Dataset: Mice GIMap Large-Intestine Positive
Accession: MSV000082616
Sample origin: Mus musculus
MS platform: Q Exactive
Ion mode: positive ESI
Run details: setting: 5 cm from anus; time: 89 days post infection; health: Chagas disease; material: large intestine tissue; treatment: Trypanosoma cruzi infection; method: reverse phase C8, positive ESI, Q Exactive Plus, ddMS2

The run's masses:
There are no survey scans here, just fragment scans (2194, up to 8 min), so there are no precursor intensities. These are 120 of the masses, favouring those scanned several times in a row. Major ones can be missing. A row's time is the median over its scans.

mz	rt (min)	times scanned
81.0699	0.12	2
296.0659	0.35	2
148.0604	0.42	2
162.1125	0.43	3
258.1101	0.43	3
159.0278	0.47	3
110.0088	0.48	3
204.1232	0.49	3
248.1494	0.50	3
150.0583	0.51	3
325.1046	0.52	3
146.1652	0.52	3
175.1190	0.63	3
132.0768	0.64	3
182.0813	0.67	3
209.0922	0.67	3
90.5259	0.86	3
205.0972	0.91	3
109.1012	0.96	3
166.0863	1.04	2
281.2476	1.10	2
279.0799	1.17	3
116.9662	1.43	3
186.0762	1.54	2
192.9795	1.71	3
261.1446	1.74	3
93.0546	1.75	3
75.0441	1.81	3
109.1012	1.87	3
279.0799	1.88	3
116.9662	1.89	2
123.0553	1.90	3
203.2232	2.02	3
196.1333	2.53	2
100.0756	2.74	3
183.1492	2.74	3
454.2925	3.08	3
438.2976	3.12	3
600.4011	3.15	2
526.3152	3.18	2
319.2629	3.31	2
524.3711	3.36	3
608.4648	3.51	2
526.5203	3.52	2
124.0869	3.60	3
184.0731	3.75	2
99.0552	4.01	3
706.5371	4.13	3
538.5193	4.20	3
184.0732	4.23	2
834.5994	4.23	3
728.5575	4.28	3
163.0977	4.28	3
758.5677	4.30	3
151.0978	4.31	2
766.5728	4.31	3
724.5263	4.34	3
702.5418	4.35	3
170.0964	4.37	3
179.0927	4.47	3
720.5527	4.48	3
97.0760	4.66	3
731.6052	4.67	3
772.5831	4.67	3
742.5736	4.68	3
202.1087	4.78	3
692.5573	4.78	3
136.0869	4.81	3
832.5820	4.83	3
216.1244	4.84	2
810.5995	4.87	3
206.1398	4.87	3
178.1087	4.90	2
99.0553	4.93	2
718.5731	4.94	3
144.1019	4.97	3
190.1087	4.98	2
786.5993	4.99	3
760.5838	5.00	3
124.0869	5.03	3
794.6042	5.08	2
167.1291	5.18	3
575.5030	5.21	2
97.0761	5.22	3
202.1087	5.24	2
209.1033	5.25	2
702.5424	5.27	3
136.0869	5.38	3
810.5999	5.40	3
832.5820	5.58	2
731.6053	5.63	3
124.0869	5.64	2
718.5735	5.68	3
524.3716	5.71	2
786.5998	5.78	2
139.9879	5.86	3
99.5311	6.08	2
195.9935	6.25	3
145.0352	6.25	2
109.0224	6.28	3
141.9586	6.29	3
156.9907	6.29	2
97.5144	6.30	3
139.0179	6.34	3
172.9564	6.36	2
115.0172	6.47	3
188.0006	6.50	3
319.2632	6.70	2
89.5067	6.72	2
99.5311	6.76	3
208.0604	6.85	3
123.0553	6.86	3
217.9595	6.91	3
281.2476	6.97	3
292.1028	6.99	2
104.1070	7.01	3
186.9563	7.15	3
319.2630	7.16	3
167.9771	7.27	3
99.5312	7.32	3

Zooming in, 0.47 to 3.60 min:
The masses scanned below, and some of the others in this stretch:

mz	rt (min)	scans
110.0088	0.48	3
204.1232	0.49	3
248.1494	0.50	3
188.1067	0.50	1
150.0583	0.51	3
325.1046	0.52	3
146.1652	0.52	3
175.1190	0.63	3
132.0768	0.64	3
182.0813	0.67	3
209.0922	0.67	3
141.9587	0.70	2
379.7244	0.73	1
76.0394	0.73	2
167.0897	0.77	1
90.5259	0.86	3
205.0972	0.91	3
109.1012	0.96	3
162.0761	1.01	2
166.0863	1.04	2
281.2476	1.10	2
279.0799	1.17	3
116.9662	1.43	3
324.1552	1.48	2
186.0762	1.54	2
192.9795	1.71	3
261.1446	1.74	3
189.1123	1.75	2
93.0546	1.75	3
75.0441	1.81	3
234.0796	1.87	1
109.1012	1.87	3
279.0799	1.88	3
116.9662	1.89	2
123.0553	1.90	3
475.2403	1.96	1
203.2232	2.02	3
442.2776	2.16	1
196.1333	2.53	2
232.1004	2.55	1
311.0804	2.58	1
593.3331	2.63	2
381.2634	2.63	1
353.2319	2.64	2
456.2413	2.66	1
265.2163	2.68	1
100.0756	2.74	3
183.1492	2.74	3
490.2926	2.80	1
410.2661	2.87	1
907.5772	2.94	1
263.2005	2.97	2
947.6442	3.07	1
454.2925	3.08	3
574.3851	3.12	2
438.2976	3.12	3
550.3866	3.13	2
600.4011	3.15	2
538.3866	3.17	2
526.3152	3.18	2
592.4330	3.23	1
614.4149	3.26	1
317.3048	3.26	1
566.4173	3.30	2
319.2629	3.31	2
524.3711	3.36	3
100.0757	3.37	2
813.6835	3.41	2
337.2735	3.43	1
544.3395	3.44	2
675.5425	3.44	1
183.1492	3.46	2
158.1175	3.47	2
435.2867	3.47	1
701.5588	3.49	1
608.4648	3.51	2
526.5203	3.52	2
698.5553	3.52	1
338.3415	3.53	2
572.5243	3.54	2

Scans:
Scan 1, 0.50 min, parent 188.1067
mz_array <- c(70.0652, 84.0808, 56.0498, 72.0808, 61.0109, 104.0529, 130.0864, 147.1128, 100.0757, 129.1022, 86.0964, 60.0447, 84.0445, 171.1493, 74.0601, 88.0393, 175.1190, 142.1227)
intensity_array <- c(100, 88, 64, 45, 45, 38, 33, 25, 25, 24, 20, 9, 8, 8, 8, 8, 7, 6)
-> Composition C12H14NO+; not identified further. This ion alone may not settle the call.
Assigned peaks: m/z 100.0757 C5H10NO+; m/z 84.0808 C5H10N+; m/z 84.0445 C4H6NO+; m/z 74.0601 C3H8NO+; m/z 72.0808 C4H10N+; m/z 70.0652 C4H8N+; m/z 60.0447 C2H6NO+; m/z 56.0498 C3H6N+

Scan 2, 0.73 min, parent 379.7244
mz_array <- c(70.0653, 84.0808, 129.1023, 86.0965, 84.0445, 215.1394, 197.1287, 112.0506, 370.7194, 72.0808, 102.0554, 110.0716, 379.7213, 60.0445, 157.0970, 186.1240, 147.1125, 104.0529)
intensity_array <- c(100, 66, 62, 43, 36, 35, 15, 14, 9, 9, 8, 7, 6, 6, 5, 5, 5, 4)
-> By mass alone: 157.0970 C7H13N2O2+, 129.1023 C6H13N2O+, 112.0506 C4H6N3O+, 110.0716 C5H8N3+, 102.0554 C4H8NO2+, 86.0965 C5H12N+, 84.0808 C5H10N+, 84.0445 C4H6NO+, 72.0808 C4H10N+, 70.0653 C4H8N+, 60.0445 C2H6NO+. Often a marker: 86.0965 (leucine or isoleucine immonium), 84.0808 (lysine or pipecolate immonium), 84.0445 (glutamate or glutamine fragment); isomers are possible.

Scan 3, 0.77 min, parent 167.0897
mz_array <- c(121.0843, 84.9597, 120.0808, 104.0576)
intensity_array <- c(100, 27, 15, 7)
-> Best ion formula, uncertain: C9H12NO2+. The selected precursor is its M+1 isotope peak.

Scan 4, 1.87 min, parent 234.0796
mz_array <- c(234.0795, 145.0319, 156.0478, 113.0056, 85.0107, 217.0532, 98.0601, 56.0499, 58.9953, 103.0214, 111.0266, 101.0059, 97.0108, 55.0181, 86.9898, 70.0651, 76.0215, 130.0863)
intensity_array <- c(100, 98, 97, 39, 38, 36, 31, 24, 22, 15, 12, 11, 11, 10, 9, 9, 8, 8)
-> Composition C9H16NO4S+; not identified further. Likely class: Carboxylic acids and derivatives.
Assigned peaks: m/z 234.0795 C9H16NO4S+ precursor; m/z 217.0532 C9H13O4S+; m/z 156.0478 C7H10NOS+; m/z 145.0319 C6H9O2S+; m/z 130.0863 C6H12NO2+; m/z 113.0056 C5H5OS+; m/z 111.0266 C6H7S+; m/z 103.0214 C4H7OS+; m/z 101.0059 C4H5OS+; m/z 98.0601 C5H8NO+; m/z 97.0108 C5H5S+; m/z 86.9898 C3H3OS+; m/z 85.0107 C4H5S+; m/z 76.0215 C2H6NS+; m/z 70.0651 C4H8N+; m/z 58.9953 C2H3S+; m/z 56.0499 C3H6N+; m/z 55.0181 C3H3O+

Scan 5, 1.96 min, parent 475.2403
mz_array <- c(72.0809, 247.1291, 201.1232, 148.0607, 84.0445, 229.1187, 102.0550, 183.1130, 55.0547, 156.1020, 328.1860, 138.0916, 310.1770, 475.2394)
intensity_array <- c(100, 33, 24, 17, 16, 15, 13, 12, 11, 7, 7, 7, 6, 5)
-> C20H35N4O9+; most likely C20H34N4O9 as [M+H]+. No structure assigned. Likely class: Polypeptides.
Ranked candidates for C20H34N4O9 [M+H]+: CC(C)C(NC(=O)C(N)CCC(=O)O)C(=O)NC(C(=O)NC(CCC(=O)O)C(=O)O)C(C)C (in silico), p=0.20; none of these, p=0.80
Assigned peaks: m/z 475.2394 C20H35N4O9+ precursor; m/z 328.1860 C15H26N3O5+; m/z 310.1770 C15H24N3O4+; m/z 247.1291 C10H19N2O5+; m/z 229.1187 C10H17N2O4+; m/z 201.1232 C9H17N2O3+; m/z 183.1130 C9H15N2O2+; m/z 156.1020 C8H14NO2+; m/z 148.0607 C5H10NO4+; m/z 138.0916 C8H12NO+; m/z 102.0550 C4H8NO2+; m/z 84.0445 C4H6NO+; m/z 72.0809 C4H10N+; m/z 55.0547 C4H7+

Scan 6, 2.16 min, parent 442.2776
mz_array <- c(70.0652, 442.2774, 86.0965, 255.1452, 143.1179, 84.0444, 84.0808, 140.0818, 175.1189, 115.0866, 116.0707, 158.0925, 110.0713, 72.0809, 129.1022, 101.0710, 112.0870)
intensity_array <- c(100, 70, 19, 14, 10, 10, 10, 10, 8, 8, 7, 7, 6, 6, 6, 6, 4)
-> C19H36N7O5+; most likely C19H35N7O5 as [M+H]+. No structure assigned. Likely class: Polypeptides.
Assigned peaks: m/z 442.2774 C19H36N7O5+ precursor; m/z 255.1452 C11H19N4O3+; m/z 175.1189 C6H15N4O2+; m/z 158.0925 C6H12N3O2+; m/z 143.1179 C7H15N2O+; m/z 140.0818 C6H10N3O+; m/z 129.1022 C6H13N2O+; m/z 116.0707 C5H10NO2+; m/z 115.0866 C5H11N2O+; m/z 112.0870 C5H10N3+; m/z 110.0713 C5H8N3+; m/z 101.0710 C4H9N2O+; m/z 86.0965 C5H12N+; m/z 84.0808 C5H10N+; m/z 84.0444 C4H6NO+; m/z 72.0809 C4H10N+; m/z 70.0652 C4H8N+

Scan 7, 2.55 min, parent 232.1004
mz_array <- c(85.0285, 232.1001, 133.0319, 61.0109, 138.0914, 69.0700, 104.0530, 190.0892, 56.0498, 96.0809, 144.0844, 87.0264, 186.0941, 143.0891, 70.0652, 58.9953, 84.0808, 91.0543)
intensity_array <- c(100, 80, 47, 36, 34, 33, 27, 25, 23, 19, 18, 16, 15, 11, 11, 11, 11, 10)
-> Composition C10H18NO3S+; not identified further. Likely class: Carboxylic acids and derivatives.
Ranked candidates for C10H17NO3S [M+H]+: CSCCC(NC(C)=CC(C)=O)C(=O)O (in silico), p=0.17; none of these, p=0.83
Assigned peaks: m/z 232.1001 C10H18NO3S+ precursor; m/z 190.0892 C8H16NO2S+; m/z 186.0941 C9H16NOS+; m/z 144.0844 C7H14NS+; m/z 143.0891 C8H15S+; m/z 138.0914 C8H12NO+; m/z 133.0319 C5H9O2S+; m/z 104.0530 C4H10NS+; m/z 96.0809 C6H10N+; m/z 91.0543 C7H7+; m/z 87.0264 C4H7S+; m/z 85.0285 C4H5O2+; m/z 84.0808 C5H10N+; m/z 70.0652 C4H8N+; m/z 69.0700 C5H9+; m/z 61.0109 C2H5S+; m/z 58.9953 C2H3S+; m/z 56.0498 C3H6N+

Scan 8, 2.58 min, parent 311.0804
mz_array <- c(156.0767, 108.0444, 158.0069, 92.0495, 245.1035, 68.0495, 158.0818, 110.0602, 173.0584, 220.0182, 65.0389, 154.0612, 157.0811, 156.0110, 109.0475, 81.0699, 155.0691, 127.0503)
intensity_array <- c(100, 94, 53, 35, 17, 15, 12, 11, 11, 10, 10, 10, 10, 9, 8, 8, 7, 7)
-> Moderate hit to Sulfadimethoxine, c1(OC)nc(NS(=O)(=O)c2ccc(N)cc2)cc(OC)n1; C12H14N4O4S as [M+H]+. The formula is firmer than the structure. Ambiguous: Sulfadoxine (COc1ncnc(NS(=O)(=O)c2ccc(N)cc2)c1OC) fits too. Class: Benzenoids / Benzene and substituted derivatives.
Assigned peaks: m/z 245.1035 C12H13N4O2+; m/z 173.0584 C9H7N3O+•; m/z 156.0767 C6H10N3O2+; m/z 156.0110 C6H6NO2S+; m/z 154.0612 C6H8N3O2+; m/z 127.0503 C5H7N2O2+; m/z 110.0602 C6H8NO+; m/z 108.0444 C6H6NO+; m/z 92.0495 C6H6N+; m/z 68.0495 C4H6N+; m/z 65.0389 C5H5+

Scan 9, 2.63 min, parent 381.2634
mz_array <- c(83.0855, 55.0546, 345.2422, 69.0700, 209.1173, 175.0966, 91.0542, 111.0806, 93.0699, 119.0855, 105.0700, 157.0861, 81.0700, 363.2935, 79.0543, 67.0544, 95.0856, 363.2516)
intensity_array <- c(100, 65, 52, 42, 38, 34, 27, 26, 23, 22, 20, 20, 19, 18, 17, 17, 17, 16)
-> Level 4: C22H37O5+.
Assigned peaks: m/z 345.2422 C22H33O3+; m/z 209.1173 C12H17O3+; m/z 175.0966 C8H15O4+; m/z 157.0861 C8H13O3+; m/z 119.0855 C9H11+; m/z 111.0806 C7H11O+; m/z 105.0700 C8H9+; m/z 95.0856 C7H11+; m/z 93.0699 C7H9+; m/z 91.0542 C7H7+; m/z 83.0855 C6H11+; m/z 81.0700 C6H9+; m/z 79.0543 C6H7+; m/z 69.0700 C5H9+; m/z 67.0544 C5H7+; m/z 55.0546 C4H7+

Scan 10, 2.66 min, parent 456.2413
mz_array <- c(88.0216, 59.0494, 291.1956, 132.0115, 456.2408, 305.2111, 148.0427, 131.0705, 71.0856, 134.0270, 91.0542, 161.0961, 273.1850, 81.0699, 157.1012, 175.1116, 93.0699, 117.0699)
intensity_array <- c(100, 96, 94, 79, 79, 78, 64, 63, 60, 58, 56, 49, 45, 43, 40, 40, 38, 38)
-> Composition C23H38NO6S+; not identified further.
Assigned peaks: m/z 456.2408 C23H38NO6S+ precursor; m/z 305.2111 C19H29O3+; m/z 291.1956 C18H27O3+; m/z 273.1850 C18H25O2+; m/z 175.1116 C12H15O+; m/z 161.0961 C11H13O+; m/z 157.1012 C12H13+; m/z 148.0427 C5H10NO2S+; m/z 134.0270 C4H8NO2S+; m/z 132.0115 C4H6NO2S+; m/z 131.0705 C6H11O3+; m/z 117.0699 C9H9+; m/z 93.0699 C7H9+; m/z 91.0542 C7H7+; m/z 88.0216 C3H6NS+; m/z 81.0699 C6H9+; m/z 71.0856 C5H11+; m/z 59.0494 C3H7O+

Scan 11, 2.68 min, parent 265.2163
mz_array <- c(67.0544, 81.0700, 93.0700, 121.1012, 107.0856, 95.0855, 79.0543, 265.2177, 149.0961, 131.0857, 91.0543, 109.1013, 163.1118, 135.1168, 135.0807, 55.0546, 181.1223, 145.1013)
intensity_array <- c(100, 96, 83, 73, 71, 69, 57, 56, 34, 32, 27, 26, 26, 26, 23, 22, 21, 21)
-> Composition C17H29O2+; not identified further. Likely class: Fatty Acyls.
Assigned peaks: m/z 265.2177 C17H29O2+ precursor; m/z 181.1223 C11H17O2+; m/z 163.1118 C11H15O+; m/z 149.0961 C10H13O+; m/z 145.1013 C11H13+; m/z 135.1168 C10H15+; m/z 135.0807 C9H11O+; m/z 131.0857 C10H11+; m/z 121.1012 C9H13+; m/z 109.1013 C8H13+; m/z 107.0856 C8H11+; m/z 95.0855 C7H11+; m/z 93.0700 C7H9+; m/z 91.0543 C7H7+; m/z 81.0700 C6H9+; m/z 79.0543 C6H7+; m/z 67.0544 C5H7+; m/z 55.0546 C4H7+

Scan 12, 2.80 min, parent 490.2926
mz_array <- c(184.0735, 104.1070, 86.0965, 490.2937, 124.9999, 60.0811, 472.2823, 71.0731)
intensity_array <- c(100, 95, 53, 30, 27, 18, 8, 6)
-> C24H45NO7P+; most likely C24H44NO7P as [M+H]+. No structure assigned. Likely class: Glycerophospholipids.
Assigned peaks: m/z 490.2937 C24H45NO7P+ precursor; m/z 472.2823 C24H43NO6P+; m/z 184.0735 C5H15NO4P+; m/z 124.9999 C2H6O4P+; m/z 104.1070 C5H14NO+; m/z 86.0965 C5H12N+; m/z 60.0811 C3H10N+

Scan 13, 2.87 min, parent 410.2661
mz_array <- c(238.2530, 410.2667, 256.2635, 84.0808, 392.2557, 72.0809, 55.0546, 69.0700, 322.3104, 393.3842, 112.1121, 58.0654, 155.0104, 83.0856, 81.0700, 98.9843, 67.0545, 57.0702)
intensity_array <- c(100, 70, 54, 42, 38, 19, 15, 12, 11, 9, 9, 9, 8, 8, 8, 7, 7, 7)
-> [M+H]+ of LPE O-14:1, C19H40NO6P.
Assigned peaks: m/z 410.2667 C19H41NO6P+ precursor; m/z 392.2557 C19H39NO5P+; m/z 256.2635 C16H34NO+; m/z 238.2530 C16H32N+; m/z 155.0104 C3H8O5P+; m/z 112.1121 C7H14N+; m/z 98.9843 H4O4P+; m/z 84.0808 C5H10N+; m/z 83.0856 C6H11+; m/z 81.0700 C6H9+; m/z 72.0809 C4H10N+; m/z 69.0700 C5H9+; m/z 67.0545 C5H7+; m/z 58.0654 C3H8N+; m/z 57.0702 C4H9+; m/z 55.0546 C4H7+

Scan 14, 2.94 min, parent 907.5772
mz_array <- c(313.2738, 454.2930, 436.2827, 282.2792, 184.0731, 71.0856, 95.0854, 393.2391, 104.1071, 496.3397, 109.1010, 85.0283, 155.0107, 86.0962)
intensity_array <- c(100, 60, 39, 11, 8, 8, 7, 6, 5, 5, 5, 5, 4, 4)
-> Composition C42H89N2O14P2+; not identified further. Likely class: Glycerophospholipids.
Assigned peaks: m/z 496.3397 C24H51NO7P+; m/z 454.2930 C21H45NO7P+; m/z 436.2827 C21H43NO6P+; m/z 313.2738 C19H37O3+; m/z 282.2792 C18H36NO+; m/z 184.0731 C5H15NO4P+; m/z 155.0107 C3H8O5P+; m/z 109.1010 C8H13+; m/z 104.1071 C5H14NO+; m/z 95.0854 C7H11+; m/z 86.0962 C5H12N+; m/z 85.0283 C4H5O2+; m/z 71.0856 C5H11+

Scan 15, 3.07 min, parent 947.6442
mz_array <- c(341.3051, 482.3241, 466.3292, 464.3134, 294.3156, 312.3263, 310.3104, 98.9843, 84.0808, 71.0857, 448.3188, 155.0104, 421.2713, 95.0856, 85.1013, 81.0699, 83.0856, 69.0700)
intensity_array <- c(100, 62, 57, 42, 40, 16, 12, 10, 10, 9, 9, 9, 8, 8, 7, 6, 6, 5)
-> By mass alone: 95.0856 C7H11+, 85.1013 C6H13+, 84.0808 C5H10N+, 83.0856 C6H11+, 81.0699 C6H9+, 71.0857 C5H11+, 69.0700 C5H9+.

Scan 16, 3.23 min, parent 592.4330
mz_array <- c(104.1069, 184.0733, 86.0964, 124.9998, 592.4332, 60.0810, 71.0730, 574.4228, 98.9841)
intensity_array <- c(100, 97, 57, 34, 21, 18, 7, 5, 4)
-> [M+H]+ of LPC 23:1, C31H62NO7P (rule-based lipid annotation).
Assigned peaks: m/z 592.4332 C31H63NO7P+ precursor; m/z 574.4228 C31H61NO6P+; m/z 184.0733 C5H15NO4P+; m/z 124.9998 C2H6O4P+; m/z 104.1069 C5H14NO+; m/z 98.9841 H4O4P+; m/z 86.0964 C5H12N+; m/z 60.0810 C3H10N+

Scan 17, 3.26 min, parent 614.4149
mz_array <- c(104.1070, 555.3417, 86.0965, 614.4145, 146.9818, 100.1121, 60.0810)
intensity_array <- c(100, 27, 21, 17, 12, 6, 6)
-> Appears at about the same time as scan 16, and together they fit one molecule, C31H62NO7P, as [M+H]+ there and [M+Na]+ here. A weak lead: LPC 23:1, C31H62NO7P, [M+Na]+.
Assigned peaks: m/z 614.4145 C31H62NNaO7P+ precursor; m/z 555.3417 C28H53NaO7P+; m/z 146.9818 C2H5NaO4P+; m/z 104.1070 C5H14NO+; m/z 100.1121 C6H14N+; m/z 86.0965 C5H12N+; m/z 60.0810 C3H10N+

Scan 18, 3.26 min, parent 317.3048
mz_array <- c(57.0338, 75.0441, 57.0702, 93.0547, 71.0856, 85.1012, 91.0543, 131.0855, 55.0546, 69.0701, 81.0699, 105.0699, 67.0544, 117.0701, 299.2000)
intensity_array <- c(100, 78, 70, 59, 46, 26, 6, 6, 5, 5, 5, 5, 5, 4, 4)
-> C19H40O3, [M+H]+: MG O-16:0 or an isomer (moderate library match). (ether monoacylglycerol).
Assigned peaks: m/z 93.0547 C3H9O3+; m/z 85.1012 C6H13+; m/z 75.0441 C3H7O2+; m/z 71.0856 C5H11+; m/z 69.0701 C5H9+; m/z 57.0702 C4H9+; m/z 57.0338 C3H5O+

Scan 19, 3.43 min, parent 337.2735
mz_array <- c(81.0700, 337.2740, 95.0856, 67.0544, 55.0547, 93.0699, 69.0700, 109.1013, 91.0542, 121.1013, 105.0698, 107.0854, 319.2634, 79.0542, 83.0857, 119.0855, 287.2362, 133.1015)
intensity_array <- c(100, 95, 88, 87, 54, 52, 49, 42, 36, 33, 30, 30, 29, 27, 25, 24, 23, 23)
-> Composition C21H37O3+; not identified further.
Assigned peaks: m/z 337.2740 C21H37O3+ precursor; m/z 319.2634 C21H35O2+; m/z 287.2362 C20H31O+; m/z 133.1015 C10H13+; m/z 121.1013 C9H13+; m/z 119.0855 C9H11+; m/z 109.1013 C8H13+; m/z 107.0854 C8H11+; m/z 105.0698 C8H9+; m/z 95.0856 C7H11+; m/z 93.0699 C7H9+; m/z 91.0542 C7H7+; m/z 83.0857 C6H11+; m/z 81.0700 C6H9+; m/z 79.0542 C6H7+; m/z 69.0700 C5H9+; m/z 67.0544 C5H7+; m/z 55.0547 C4H7+

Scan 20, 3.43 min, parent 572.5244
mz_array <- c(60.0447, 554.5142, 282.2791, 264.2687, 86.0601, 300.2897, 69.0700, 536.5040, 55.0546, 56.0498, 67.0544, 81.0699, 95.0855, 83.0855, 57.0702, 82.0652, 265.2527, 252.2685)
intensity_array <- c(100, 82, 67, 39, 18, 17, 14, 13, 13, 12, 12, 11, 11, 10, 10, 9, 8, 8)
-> C34H70NO5+; most likely C34H69NO5 as [M+H]+. No structure assigned. Likely class: Sphingolipids.
Assigned peaks: m/z 554.5142 C34H68NO4+; m/z 536.5040 C34H66NO3+; m/z 300.2897 C18H38NO2+; m/z 282.2791 C18H36NO+; m/z 265.2527 C18H33O+; m/z 264.2687 C18H34N+; m/z 252.2685 C17H34N+; m/z 95.0855 C7H11+; m/z 86.0601 C4H8NO+; m/z 83.0855 C6H11+; m/z 82.0652 C5H8N+; m/z 81.0699 C6H9+; m/z 69.0700 C5H9+; m/z 67.0544 C5H7+; m/z 60.0447 C2H6NO+; m/z 57.0702 C4H9+; m/z 56.0498 C3H6N+; m/z 55.0546 C4H7+

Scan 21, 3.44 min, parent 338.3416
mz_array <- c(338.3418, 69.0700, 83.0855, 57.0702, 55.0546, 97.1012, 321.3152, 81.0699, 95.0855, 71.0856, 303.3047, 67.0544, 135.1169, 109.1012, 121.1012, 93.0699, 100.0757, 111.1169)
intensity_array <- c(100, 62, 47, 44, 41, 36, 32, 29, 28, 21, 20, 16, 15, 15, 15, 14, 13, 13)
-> Lipid FA 22:1 amide (C22H43NO, [M+H]+), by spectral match. Class: fatty acid amide.
Assigned peaks: m/z 338.3418 C22H44NO+ precursor; m/z 321.3152 C22H41O+; m/z 303.3047 C22H39+; m/z 135.1169 C10H15+; m/z 121.1012 C9H13+; m/z 111.1169 C8H15+; m/z 109.1012 C8H13+; m/z 100.0757 C5H10NO+; m/z 97.1012 C7H13+; m/z 95.0855 C7H11+; m/z 93.0699 C7H9+; m/z 83.0855 C6H11+; m/z 81.0699 C6H9+; m/z 71.0856 C5H11+; m/z 69.0700 C5H9+; m/z 67.0544 C5H7+; m/z 57.0702 C4H9+; m/z 55.0546 C4H7+

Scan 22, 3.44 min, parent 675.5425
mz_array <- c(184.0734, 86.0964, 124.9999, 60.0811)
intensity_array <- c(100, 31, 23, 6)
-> sphingomyelin; SM 32:1;O2; C37H75N2O6P; [M+H]+.
Assigned peaks: m/z 184.0734 C5H15NO4P+; m/z 124.9999 C2H6O4P+; m/z 86.0964 C5H12N+; m/z 60.0811 C3H10N+

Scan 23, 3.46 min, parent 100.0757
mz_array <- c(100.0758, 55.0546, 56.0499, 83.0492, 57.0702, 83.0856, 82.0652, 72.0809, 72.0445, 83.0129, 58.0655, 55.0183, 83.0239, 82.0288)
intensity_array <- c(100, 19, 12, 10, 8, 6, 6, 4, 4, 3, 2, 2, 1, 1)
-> Composition C5H10NO+; not identified further.
Assigned peaks: m/z 100.0758 C5H10NO+ precursor; m/z 83.0492 C5H7O+; m/z 82.0652 C5H8N+; m/z 72.0809 C4H10N+; m/z 72.0445 C3H6NO+; m/z 58.0655 C3H8N+; m/z 57.0702 C4H9+; m/z 56.0499 C3H6N+; m/z 55.0546 C4H7+; m/z 55.0183 C3H3O+

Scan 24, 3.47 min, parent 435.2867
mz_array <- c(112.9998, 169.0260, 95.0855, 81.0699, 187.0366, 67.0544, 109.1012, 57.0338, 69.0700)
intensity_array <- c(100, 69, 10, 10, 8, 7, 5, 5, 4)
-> C22H44O6P+; most likely C22H43O6P as [M+H]+. No structure assigned.
Ranked candidates for C22H43O6P [M+H]+: CCCCCCCCC=CCCCCCCC=COCC(O)COP(=O)(O)OC (in silico), p=0.15; none of these, p=0.85
Assigned peaks: m/z 187.0366 C4H12O6P+; m/z 169.0260 C4H10O5P+; m/z 112.9998 CH6O4P+; m/z 109.1012 C8H13+; m/z 95.0855 C7H11+; m/z 81.0699 C6H9+; m/z 69.0700 C5H9+; m/z 67.0544 C5H7+; m/z 57.0338 C3H5O+

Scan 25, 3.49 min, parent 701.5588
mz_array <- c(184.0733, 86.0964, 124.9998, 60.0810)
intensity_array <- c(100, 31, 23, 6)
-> Fragments are those of a sphingomyelin. Mass fits SM 34:2;O2, C39H77N2O6P, as [M+H]+.
Assigned peaks: m/z 184.0733 C5H15NO4P+; m/z 124.9998 C2H6O4P+; m/z 86.0964 C5H12N+; m/z 60.0810 C3H10N+

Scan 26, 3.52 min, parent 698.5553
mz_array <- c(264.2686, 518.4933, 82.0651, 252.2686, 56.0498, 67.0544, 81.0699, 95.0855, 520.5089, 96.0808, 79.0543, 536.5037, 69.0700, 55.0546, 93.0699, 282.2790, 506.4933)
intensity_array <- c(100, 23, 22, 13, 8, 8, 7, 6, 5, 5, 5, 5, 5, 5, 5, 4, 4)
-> [M+H]+ of HexCer 18:1;O2/16:1, C40H75NO8 (rule-based lipid annotation). Double-bond positions are not determined.
Assigned peaks: m/z 536.5037 C34H66NO3+; m/z 520.5089 C34H66NO2+; m/z 518.4933 C34H64NO2+; m/z 506.4933 C33H64NO2+; m/z 282.2790 C18H36NO+; m/z 264.2686 C18H34N+; m/z 252.2686 C17H34N+; m/z 96.0808 C6H10N+; m/z 95.0855 C7H11+; m/z 93.0699 C7H9+; m/z 82.0651 C5H8N+; m/z 81.0699 C6H9+; m/z 79.0543 C6H7+; m/z 69.0700 C5H9+; m/z 67.0544 C5H7+; m/z 56.0498 C3H6N+; m/z 55.0546 C4H7+

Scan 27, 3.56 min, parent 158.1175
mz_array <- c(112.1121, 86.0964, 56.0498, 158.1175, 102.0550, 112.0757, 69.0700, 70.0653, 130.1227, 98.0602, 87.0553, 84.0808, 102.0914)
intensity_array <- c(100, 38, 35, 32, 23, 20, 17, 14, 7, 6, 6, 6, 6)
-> C8H16NO2+; most likely C8H15NO2 as [M+H]+. No structure assigned. Likely class: Carboxylic acids and derivatives.
Ranked candidates for C8H15NO2 [M+H]+: 2-(ethenylamino)-4-methylpentanoic acid, C=CNC(CC(C)C)C(=O)O, p=0.13; 2-methyl-4-(2-methylpropyl)-1,3-oxazolidin-5-one, CC(C)CC1NC(C)OC1=O, p=0.04; none of these, p=0.83
Assigned peaks: m/z 158.1175 C8H16NO2+ precursor; m/z 130.1227 C7H16NO+; m/z 112.1121 C7H14N+; m/z 112.0757 C6H10NO+; m/z 102.0914 C5H12NO+; m/z 102.0550 C4H8NO2+; m/z 98.0602 C5H8NO+; m/z 86.0964 C5H12N+; m/z 84.0808 C5H10N+; m/z 70.0653 C4H8N+; m/z 69.0700 C5H9+; m/z 56.0498 C3H6N+

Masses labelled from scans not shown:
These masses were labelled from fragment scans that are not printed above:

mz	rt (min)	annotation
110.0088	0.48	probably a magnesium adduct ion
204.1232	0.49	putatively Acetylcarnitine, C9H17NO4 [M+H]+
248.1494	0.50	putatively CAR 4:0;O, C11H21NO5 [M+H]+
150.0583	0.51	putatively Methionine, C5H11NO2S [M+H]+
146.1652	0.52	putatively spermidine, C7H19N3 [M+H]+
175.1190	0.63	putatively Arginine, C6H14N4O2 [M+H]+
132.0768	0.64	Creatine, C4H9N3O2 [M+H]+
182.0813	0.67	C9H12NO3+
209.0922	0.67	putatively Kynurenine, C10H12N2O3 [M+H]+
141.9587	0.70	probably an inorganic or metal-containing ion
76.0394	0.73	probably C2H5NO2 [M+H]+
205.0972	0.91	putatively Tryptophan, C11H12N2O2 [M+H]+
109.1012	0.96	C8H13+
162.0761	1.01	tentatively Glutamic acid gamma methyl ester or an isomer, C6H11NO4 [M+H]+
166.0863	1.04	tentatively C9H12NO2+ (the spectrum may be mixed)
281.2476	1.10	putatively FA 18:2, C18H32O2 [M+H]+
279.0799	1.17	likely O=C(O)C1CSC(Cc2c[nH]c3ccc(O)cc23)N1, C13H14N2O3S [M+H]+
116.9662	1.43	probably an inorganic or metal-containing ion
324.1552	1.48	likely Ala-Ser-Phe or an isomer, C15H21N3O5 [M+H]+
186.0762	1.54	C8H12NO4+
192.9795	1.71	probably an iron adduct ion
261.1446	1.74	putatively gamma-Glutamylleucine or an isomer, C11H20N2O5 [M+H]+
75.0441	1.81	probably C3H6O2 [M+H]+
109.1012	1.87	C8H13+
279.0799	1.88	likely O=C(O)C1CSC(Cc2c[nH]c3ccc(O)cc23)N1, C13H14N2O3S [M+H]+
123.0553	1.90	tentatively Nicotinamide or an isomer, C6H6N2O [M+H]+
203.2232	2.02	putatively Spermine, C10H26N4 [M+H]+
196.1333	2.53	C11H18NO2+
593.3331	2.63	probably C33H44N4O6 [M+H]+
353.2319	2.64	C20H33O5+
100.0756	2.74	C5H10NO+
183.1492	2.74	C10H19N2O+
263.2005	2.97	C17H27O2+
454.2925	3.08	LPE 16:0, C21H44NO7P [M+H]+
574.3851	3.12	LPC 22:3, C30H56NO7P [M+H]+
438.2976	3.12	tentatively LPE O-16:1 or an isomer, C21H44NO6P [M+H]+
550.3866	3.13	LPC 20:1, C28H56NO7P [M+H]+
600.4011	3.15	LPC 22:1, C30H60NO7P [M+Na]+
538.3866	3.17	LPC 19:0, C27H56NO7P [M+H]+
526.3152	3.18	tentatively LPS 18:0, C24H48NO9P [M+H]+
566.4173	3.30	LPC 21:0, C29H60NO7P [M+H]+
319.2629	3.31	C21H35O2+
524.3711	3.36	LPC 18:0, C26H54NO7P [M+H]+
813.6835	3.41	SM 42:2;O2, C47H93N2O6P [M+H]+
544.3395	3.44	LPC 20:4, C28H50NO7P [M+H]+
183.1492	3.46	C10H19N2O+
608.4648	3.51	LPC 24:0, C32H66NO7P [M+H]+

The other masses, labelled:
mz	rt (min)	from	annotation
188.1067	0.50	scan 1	probably C12H14NO+
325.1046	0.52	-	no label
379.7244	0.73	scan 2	no label
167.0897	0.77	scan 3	perhaps an isotope peak of C9H12NO2+
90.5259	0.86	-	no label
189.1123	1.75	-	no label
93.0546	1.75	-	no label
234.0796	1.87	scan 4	C9H16NO4S+
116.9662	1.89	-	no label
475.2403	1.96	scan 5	probably C20H34N4O9 [M+H]+
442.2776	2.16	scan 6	probably C19H35N7O5 [M+H]+
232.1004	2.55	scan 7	C10H18NO3S+
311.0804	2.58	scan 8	tentatively Sulfadimethoxine or an isomer, C12H14N4O4S [M+H]+, often an added standard
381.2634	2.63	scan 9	C22H37O5+
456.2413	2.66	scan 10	C23H38NO6S+
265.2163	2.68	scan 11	C17H29O2+
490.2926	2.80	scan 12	probably C24H44NO7P [M+H]+
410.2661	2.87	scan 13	LPE O-14:1, C19H40NO6P [M+H]+
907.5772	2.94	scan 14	C42H89N2O14P2+
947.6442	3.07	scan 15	no label
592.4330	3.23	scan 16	LPC 23:1, C31H62NO7P [M+H]+
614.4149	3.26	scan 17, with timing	probably [M+Na]+ of the molecule that gives 592.4330 (LPC 23:1)
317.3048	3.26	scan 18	tentatively MG O-16:0 or an isomer, C19H40O3 [M+H]+
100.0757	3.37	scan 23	C5H10NO+
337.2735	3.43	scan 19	C21H37O3+
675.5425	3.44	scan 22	SM 32:1;O2, C37H75N2O6P [M+H]+
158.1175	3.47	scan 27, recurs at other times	probably C8H15NO2 [M+H]+ (perhaps background, or a peak's tail)
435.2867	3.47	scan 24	probably C22H43O6P [M+H]+
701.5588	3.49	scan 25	SM 34:2;O2, C39H77N2O6P [M+H]+
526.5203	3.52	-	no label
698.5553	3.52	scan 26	HexCer 18:1;O2/16:1, C40H75NO8 [M+H]+
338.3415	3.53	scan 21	putatively FA 22:1 amide, C22H43NO [M+H]+, usually a lab contaminant
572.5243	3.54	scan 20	probably C34H69NO5 [M+H]+

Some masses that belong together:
- At 3.23 min, 2 masses probably come from one molecule, LPC 23:1 (C31H62NO7P): 592.4330 [M+H]+ and 614.4149 [M+Na]+.